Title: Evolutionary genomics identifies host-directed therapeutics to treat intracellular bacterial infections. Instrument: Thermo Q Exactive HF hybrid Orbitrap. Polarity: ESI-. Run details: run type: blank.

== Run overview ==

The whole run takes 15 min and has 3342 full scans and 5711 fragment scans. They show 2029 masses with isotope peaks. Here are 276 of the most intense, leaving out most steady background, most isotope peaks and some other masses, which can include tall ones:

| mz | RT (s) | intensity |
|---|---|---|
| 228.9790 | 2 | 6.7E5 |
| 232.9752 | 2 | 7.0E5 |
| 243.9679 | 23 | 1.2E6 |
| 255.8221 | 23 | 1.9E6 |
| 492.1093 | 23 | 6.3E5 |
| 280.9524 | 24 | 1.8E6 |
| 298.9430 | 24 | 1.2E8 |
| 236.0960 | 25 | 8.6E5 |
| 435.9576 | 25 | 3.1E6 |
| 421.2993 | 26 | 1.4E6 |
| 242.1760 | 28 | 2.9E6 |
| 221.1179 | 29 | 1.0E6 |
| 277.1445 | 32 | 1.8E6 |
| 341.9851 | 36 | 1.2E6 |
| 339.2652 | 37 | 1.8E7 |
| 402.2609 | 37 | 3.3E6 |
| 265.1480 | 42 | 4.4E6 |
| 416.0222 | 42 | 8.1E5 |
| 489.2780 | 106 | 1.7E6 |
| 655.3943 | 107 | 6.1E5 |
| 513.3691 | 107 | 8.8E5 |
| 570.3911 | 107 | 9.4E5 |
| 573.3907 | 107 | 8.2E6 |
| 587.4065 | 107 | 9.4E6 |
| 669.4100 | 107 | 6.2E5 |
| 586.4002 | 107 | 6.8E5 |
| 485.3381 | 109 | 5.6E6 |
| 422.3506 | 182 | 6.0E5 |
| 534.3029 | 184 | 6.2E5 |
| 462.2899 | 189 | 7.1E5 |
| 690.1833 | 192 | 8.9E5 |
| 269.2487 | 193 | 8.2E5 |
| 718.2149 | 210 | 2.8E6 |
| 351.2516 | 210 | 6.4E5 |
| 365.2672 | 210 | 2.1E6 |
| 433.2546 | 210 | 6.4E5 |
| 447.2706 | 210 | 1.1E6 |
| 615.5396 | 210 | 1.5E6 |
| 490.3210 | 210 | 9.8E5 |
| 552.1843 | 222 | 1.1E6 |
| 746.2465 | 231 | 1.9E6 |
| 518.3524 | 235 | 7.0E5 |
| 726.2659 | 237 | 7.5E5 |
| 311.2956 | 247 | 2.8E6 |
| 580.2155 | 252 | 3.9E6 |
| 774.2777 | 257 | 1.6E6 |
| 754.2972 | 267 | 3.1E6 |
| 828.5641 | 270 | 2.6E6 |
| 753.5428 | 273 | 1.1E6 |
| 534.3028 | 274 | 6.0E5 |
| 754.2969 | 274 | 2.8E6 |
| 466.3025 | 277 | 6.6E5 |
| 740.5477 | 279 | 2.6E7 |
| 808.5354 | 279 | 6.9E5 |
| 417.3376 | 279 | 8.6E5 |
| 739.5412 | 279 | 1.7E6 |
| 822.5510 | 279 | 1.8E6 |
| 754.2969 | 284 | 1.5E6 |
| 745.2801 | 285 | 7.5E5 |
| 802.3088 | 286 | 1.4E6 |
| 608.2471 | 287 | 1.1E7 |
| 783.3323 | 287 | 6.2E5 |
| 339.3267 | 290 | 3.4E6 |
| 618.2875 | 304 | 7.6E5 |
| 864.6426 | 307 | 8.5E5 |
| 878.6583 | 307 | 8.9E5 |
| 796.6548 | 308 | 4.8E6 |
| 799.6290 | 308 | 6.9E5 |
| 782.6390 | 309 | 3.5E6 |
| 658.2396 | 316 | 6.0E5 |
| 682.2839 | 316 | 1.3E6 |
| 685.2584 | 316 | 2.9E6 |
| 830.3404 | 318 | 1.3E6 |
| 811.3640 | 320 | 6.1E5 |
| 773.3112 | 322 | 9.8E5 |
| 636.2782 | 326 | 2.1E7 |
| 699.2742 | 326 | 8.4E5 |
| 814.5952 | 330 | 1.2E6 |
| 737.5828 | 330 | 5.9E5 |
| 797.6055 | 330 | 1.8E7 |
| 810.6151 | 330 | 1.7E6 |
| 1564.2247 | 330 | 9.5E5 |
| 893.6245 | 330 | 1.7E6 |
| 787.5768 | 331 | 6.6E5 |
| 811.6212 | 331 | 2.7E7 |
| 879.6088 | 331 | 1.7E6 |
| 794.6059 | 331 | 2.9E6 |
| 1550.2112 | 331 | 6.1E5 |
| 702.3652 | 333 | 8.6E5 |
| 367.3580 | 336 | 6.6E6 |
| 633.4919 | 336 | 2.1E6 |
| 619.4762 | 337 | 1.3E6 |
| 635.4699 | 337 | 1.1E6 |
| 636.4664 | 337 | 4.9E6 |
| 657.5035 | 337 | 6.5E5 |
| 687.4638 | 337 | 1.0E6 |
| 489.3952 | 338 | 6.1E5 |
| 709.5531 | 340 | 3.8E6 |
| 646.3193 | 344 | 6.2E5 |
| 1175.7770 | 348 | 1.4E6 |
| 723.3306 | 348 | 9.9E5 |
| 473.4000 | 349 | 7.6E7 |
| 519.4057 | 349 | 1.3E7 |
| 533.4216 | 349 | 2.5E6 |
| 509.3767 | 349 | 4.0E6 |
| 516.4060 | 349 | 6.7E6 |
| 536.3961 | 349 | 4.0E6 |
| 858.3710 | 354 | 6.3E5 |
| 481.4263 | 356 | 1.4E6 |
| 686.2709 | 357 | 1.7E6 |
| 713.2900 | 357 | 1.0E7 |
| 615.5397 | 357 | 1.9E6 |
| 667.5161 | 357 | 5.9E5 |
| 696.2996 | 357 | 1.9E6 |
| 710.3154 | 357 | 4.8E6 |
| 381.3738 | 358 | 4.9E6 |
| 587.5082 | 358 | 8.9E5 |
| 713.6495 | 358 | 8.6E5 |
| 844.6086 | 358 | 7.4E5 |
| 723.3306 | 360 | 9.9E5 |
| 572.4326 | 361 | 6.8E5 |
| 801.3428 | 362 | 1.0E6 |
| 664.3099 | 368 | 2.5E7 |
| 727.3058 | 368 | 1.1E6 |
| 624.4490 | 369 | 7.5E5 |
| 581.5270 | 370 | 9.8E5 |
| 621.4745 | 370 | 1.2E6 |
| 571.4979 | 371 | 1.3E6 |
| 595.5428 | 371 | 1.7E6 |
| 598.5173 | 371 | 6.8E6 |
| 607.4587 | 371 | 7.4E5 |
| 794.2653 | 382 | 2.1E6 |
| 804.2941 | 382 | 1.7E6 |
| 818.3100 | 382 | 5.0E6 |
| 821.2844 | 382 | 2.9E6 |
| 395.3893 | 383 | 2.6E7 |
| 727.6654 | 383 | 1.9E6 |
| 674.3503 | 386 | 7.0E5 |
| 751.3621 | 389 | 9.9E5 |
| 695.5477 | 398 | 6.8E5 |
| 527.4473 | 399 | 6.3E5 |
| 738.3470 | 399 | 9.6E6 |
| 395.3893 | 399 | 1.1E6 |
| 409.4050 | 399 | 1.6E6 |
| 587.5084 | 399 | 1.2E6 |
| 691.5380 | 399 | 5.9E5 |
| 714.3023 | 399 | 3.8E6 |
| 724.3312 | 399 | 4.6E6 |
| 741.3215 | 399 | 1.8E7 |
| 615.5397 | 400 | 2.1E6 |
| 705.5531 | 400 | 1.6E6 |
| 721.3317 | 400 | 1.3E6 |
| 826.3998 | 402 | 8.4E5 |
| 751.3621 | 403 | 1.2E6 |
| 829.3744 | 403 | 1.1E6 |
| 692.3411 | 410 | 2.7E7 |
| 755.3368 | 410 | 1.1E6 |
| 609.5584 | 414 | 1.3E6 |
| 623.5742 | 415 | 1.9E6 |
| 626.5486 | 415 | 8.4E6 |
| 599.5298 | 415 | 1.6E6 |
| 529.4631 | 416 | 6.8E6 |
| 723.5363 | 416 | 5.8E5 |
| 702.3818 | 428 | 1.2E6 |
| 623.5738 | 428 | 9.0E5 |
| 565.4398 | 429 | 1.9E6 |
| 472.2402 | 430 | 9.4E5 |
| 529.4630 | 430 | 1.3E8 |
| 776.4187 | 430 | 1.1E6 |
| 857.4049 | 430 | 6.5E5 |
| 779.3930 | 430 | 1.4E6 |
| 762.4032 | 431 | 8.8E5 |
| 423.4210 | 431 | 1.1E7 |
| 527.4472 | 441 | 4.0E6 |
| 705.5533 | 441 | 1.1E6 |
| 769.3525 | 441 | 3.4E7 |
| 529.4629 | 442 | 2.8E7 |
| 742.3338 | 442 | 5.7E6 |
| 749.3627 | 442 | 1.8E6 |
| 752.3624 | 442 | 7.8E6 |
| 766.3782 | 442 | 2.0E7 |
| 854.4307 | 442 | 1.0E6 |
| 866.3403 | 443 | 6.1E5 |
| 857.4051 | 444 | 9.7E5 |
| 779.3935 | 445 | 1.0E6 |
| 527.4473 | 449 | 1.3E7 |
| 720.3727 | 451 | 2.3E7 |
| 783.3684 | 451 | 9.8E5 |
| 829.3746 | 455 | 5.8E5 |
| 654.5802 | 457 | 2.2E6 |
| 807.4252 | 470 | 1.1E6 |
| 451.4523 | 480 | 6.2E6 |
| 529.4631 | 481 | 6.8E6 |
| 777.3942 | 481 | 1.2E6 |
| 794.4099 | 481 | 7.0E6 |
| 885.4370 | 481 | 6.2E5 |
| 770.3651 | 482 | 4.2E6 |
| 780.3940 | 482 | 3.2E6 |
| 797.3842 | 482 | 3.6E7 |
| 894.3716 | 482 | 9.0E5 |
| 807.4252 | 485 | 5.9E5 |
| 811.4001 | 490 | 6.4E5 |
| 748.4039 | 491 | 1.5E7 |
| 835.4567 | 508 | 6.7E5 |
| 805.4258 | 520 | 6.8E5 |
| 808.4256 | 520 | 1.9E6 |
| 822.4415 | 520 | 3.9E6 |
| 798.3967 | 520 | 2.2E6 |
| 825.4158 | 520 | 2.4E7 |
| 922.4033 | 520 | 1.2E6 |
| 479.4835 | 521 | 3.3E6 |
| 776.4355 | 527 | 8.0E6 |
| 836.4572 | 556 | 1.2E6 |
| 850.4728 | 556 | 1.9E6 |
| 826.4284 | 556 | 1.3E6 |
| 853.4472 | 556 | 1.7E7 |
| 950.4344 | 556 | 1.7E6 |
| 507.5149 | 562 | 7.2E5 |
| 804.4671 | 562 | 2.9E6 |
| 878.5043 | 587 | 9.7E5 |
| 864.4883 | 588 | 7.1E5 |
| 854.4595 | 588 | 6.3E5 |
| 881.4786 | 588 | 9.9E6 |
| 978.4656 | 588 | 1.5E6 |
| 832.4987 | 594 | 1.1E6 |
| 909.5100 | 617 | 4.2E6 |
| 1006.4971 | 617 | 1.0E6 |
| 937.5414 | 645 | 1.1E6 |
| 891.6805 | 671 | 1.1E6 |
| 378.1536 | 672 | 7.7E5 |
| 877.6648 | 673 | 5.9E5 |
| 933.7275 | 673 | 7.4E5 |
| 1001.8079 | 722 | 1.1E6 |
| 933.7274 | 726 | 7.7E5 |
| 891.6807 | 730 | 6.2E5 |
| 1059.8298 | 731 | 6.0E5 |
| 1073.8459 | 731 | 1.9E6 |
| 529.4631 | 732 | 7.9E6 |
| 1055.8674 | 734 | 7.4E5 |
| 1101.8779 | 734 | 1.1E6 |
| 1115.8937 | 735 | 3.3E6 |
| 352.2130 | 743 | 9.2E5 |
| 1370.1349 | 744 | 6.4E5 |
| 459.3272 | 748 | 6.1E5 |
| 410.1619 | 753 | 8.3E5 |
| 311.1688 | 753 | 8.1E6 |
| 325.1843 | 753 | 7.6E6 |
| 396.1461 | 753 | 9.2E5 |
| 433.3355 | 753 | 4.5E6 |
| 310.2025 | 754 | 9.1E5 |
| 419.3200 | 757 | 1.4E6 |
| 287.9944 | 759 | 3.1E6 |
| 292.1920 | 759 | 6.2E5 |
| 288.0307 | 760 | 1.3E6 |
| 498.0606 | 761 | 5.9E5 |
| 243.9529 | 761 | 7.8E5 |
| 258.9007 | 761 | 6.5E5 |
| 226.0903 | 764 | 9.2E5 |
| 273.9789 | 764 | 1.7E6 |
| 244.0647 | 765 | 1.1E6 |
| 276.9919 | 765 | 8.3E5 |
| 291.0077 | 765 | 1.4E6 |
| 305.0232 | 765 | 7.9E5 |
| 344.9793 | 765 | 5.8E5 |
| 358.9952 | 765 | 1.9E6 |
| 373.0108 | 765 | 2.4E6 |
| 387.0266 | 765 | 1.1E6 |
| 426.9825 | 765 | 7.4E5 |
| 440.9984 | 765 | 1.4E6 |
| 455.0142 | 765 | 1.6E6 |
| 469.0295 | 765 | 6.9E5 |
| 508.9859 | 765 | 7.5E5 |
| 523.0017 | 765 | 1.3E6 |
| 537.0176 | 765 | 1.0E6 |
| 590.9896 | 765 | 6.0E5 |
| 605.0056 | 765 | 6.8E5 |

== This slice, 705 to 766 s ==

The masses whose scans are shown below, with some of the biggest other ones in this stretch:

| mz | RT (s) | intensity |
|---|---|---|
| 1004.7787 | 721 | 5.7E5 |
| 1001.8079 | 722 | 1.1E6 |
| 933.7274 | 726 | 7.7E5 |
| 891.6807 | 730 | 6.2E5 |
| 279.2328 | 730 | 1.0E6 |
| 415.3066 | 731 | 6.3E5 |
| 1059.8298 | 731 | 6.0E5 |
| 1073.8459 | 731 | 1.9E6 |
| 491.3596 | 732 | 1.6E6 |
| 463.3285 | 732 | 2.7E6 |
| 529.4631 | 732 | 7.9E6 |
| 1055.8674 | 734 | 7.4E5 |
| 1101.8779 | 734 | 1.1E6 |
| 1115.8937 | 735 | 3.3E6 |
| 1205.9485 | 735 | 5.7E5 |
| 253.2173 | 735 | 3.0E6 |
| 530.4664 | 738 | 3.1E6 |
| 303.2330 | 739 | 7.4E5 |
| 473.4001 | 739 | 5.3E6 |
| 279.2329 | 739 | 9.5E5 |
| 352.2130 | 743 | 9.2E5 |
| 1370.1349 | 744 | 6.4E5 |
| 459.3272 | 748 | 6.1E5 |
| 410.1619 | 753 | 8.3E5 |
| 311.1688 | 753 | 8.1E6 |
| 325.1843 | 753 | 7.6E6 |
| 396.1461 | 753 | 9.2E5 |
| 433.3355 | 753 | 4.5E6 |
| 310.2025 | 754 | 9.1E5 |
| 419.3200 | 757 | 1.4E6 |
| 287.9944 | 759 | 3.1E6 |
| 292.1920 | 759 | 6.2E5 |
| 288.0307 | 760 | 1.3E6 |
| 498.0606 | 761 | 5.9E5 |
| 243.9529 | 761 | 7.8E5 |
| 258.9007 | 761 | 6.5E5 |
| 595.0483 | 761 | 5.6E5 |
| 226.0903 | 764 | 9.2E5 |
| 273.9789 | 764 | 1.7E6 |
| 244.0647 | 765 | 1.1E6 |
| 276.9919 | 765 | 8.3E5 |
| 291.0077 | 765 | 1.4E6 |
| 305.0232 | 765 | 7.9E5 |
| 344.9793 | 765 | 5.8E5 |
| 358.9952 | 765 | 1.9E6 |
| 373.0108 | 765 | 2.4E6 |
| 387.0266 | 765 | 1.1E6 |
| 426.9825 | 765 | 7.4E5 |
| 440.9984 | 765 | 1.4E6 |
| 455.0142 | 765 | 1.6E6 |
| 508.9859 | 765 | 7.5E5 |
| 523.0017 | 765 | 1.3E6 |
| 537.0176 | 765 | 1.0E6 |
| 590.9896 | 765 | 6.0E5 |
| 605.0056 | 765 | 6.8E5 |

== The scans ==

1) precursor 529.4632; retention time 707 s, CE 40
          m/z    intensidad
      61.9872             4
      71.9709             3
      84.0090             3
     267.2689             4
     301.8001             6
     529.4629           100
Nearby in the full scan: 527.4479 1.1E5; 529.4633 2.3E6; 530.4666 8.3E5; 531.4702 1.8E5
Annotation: Best ion formula, uncertain: C35H61O3-. This scan alone may not settle the call.

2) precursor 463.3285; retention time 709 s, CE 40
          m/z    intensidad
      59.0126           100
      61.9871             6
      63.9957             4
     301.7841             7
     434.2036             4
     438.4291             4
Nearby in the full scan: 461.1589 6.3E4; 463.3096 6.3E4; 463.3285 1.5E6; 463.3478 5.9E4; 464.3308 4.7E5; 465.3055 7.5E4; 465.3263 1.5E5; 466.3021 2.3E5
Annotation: Best ion formula, uncertain: C24H47O8-. This scan alone may not settle the call.

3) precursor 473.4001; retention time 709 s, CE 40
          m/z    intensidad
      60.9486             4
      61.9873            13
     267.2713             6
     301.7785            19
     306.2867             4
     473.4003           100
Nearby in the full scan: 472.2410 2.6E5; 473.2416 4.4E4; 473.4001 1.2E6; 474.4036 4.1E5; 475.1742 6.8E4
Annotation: Best ion formula, uncertain: C31H53O3-. This scan alone may not settle the call.

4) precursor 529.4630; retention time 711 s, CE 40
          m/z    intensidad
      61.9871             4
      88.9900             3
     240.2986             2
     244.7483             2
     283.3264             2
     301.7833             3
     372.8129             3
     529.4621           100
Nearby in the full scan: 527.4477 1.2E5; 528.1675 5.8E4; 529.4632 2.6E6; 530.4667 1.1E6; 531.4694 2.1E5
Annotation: Best ion formula, uncertain: C35H61O3-. This scan alone may not settle the call.

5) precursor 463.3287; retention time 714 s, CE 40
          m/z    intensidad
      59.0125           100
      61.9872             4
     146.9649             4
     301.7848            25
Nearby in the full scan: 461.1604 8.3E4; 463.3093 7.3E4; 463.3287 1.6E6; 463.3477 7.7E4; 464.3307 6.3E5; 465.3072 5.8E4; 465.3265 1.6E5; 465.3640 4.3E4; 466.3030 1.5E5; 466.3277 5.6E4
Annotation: Best ion formula, uncertain: C24H47O8-. This scan alone may not settle the call.

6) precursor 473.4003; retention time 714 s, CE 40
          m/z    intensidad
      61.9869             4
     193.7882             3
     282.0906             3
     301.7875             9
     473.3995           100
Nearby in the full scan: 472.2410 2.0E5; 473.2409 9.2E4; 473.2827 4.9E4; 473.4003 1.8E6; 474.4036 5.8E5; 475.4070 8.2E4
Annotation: Best ion formula, uncertain: C31H53O3-.

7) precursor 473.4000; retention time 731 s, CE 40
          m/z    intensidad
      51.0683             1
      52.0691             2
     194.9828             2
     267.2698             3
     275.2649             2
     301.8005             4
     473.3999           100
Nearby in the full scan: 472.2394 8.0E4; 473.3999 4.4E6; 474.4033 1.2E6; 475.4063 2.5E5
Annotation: Best ion formula, uncertain: C31H53O3-.

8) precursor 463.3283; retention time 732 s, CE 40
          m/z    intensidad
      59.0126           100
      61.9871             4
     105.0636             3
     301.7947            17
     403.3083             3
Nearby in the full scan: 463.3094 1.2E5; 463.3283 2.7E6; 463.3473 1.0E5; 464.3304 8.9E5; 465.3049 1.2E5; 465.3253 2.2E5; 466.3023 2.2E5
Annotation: Best ion formula, uncertain: C24H47O8-. This scan alone may not settle the call.

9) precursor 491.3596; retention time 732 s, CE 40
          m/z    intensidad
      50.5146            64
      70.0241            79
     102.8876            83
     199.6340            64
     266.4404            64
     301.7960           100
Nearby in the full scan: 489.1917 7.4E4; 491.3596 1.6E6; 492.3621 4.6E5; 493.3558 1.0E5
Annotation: Best ion formula, uncertain: C26H51O8-. This scan alone may not settle the call. Much of the strong signal is not assigned to this ion.

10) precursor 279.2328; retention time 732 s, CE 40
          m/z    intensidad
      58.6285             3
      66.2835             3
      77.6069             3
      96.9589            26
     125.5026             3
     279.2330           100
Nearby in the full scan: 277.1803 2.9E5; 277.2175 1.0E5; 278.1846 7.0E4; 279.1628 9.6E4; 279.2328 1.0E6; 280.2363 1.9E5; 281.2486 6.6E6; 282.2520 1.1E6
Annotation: The ion is C18H31O2-. This scan alone may not settle the call.

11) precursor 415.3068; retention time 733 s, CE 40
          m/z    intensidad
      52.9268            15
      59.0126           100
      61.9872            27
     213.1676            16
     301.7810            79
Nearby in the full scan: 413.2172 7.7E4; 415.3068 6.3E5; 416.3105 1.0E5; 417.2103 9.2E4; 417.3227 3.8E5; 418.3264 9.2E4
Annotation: Best ion formula, uncertain: C23H43O6-. This scan alone may not settle the call. Much of the strong signal is not assigned to this ion.

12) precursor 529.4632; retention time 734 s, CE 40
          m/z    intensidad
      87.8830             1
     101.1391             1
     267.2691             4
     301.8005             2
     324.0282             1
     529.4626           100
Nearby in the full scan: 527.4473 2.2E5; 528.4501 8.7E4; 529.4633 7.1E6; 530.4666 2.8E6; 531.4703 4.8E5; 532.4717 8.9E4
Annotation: Best ion formula, uncertain: C35H61O3-.

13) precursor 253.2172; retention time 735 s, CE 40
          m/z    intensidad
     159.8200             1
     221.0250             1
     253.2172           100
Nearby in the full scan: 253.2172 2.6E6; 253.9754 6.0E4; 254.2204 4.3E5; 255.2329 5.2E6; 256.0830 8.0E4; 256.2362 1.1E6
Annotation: Best ion formula, uncertain: C16H29O2-. This scan alone may not settle the call.

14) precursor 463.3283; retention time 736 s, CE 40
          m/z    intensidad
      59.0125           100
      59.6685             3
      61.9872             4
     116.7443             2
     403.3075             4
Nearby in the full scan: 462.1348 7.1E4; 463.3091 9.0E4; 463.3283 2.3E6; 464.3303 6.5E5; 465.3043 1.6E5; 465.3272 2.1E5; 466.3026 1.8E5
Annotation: Best ion formula, uncertain: C24H47O8-. This scan alone may not settle the call.

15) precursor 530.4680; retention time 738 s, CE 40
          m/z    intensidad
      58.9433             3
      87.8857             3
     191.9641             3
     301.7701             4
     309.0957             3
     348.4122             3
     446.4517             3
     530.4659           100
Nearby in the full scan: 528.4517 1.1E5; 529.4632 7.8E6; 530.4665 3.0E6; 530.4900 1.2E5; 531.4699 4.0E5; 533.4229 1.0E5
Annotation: Best ion formula, uncertain: C35H61O3-. The selected precursor is its M+1 isotope peak.

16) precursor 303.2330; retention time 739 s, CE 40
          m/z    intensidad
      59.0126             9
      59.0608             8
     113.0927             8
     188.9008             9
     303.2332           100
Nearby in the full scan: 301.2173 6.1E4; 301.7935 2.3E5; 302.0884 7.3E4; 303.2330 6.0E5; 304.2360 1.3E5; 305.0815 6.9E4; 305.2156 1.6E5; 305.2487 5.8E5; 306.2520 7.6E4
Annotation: Best ion formula, uncertain: C20H31O2-.

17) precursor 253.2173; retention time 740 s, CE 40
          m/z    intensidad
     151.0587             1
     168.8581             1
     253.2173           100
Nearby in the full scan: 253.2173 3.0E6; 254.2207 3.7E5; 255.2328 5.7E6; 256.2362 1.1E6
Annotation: The ion is C16H29O2-. This scan alone may not settle the call.

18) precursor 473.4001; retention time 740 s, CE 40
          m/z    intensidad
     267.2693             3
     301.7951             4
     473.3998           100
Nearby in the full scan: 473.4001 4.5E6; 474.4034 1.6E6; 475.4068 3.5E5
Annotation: Best ion formula, uncertain: C31H53O3-. This scan alone may not settle the call.

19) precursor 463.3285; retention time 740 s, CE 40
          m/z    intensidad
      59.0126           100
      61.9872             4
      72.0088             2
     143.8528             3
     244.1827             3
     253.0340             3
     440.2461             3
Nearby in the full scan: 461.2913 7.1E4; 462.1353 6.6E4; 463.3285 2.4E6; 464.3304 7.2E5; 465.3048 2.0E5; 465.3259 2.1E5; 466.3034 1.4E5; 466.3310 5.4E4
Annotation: Best ion formula, uncertain: C24H47O8-. This scan alone may not settle the call.

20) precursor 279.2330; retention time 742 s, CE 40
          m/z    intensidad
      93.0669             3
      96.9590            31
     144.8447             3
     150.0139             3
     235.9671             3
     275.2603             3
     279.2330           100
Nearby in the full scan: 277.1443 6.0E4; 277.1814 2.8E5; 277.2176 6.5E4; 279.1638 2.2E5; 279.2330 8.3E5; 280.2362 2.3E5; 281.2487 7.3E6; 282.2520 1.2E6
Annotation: Best ion formula, uncertain: C18H31O2-.

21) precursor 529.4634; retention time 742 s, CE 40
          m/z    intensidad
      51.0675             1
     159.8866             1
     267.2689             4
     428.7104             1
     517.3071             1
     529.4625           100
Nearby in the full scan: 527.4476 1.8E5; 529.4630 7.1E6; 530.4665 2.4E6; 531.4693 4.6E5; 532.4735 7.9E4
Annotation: Best ion formula, uncertain: C35H61O3-.

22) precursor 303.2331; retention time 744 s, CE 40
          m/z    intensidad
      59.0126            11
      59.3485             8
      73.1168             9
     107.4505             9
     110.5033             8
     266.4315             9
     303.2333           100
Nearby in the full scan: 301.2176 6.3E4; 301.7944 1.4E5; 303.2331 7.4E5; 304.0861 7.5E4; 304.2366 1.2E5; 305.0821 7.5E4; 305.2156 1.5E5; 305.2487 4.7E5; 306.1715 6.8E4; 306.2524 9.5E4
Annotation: The ion is C20H31O2-. This scan alone may not settle the call.

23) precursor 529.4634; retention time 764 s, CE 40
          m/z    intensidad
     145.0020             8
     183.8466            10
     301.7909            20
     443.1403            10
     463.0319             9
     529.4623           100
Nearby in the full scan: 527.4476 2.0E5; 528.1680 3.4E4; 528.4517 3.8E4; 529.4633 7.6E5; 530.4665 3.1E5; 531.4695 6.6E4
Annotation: Best ion formula, uncertain: C35H61O3-. This scan alone may not settle the call.

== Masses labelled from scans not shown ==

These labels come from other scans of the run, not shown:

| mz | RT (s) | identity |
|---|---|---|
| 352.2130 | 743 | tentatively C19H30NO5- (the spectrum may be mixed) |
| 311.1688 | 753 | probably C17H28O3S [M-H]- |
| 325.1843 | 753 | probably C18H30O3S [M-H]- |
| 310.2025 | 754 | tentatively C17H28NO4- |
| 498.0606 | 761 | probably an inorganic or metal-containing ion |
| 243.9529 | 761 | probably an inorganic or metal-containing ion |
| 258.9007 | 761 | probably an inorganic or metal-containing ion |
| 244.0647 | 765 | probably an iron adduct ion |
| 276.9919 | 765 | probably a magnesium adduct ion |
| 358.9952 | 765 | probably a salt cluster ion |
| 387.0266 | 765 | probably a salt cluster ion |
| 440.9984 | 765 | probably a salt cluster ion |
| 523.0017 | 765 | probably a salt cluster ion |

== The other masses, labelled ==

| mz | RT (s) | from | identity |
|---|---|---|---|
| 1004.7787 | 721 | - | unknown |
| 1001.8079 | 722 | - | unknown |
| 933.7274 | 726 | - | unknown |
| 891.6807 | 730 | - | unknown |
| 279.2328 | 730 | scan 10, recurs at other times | probably C18H31O2- (perhaps background, or a peak's tail) |
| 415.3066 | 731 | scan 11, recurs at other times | tentatively C23H43O6- (the spectrum may be mixed) (perhaps background, or a peak's tail) |
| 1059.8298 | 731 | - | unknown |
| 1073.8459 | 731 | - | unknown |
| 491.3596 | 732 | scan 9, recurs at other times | tentatively C26H51O8- (the spectrum may be mixed) (perhaps background, or a peak's tail) |
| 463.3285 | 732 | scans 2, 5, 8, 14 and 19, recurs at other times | tentatively C24H47O8- (perhaps background, or a peak's tail) |
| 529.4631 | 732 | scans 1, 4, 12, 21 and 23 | tentatively C35H61O3- |
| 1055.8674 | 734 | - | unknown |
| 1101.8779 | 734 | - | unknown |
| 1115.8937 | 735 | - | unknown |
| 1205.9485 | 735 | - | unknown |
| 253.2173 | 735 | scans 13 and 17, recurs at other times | tentatively C16H29O2- (perhaps background, or a peak's tail) |
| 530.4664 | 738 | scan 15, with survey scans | probably an isotope peak of 529.4631 |
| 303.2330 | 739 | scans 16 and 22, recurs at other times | tentatively C20H31O2- (perhaps background, or a peak's tail) |
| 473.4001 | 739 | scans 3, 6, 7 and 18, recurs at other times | tentatively C31H53O3- (perhaps background, or a peak's tail) |
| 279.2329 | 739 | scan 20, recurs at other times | tentatively C18H31O2- (perhaps background, or a peak's tail) |
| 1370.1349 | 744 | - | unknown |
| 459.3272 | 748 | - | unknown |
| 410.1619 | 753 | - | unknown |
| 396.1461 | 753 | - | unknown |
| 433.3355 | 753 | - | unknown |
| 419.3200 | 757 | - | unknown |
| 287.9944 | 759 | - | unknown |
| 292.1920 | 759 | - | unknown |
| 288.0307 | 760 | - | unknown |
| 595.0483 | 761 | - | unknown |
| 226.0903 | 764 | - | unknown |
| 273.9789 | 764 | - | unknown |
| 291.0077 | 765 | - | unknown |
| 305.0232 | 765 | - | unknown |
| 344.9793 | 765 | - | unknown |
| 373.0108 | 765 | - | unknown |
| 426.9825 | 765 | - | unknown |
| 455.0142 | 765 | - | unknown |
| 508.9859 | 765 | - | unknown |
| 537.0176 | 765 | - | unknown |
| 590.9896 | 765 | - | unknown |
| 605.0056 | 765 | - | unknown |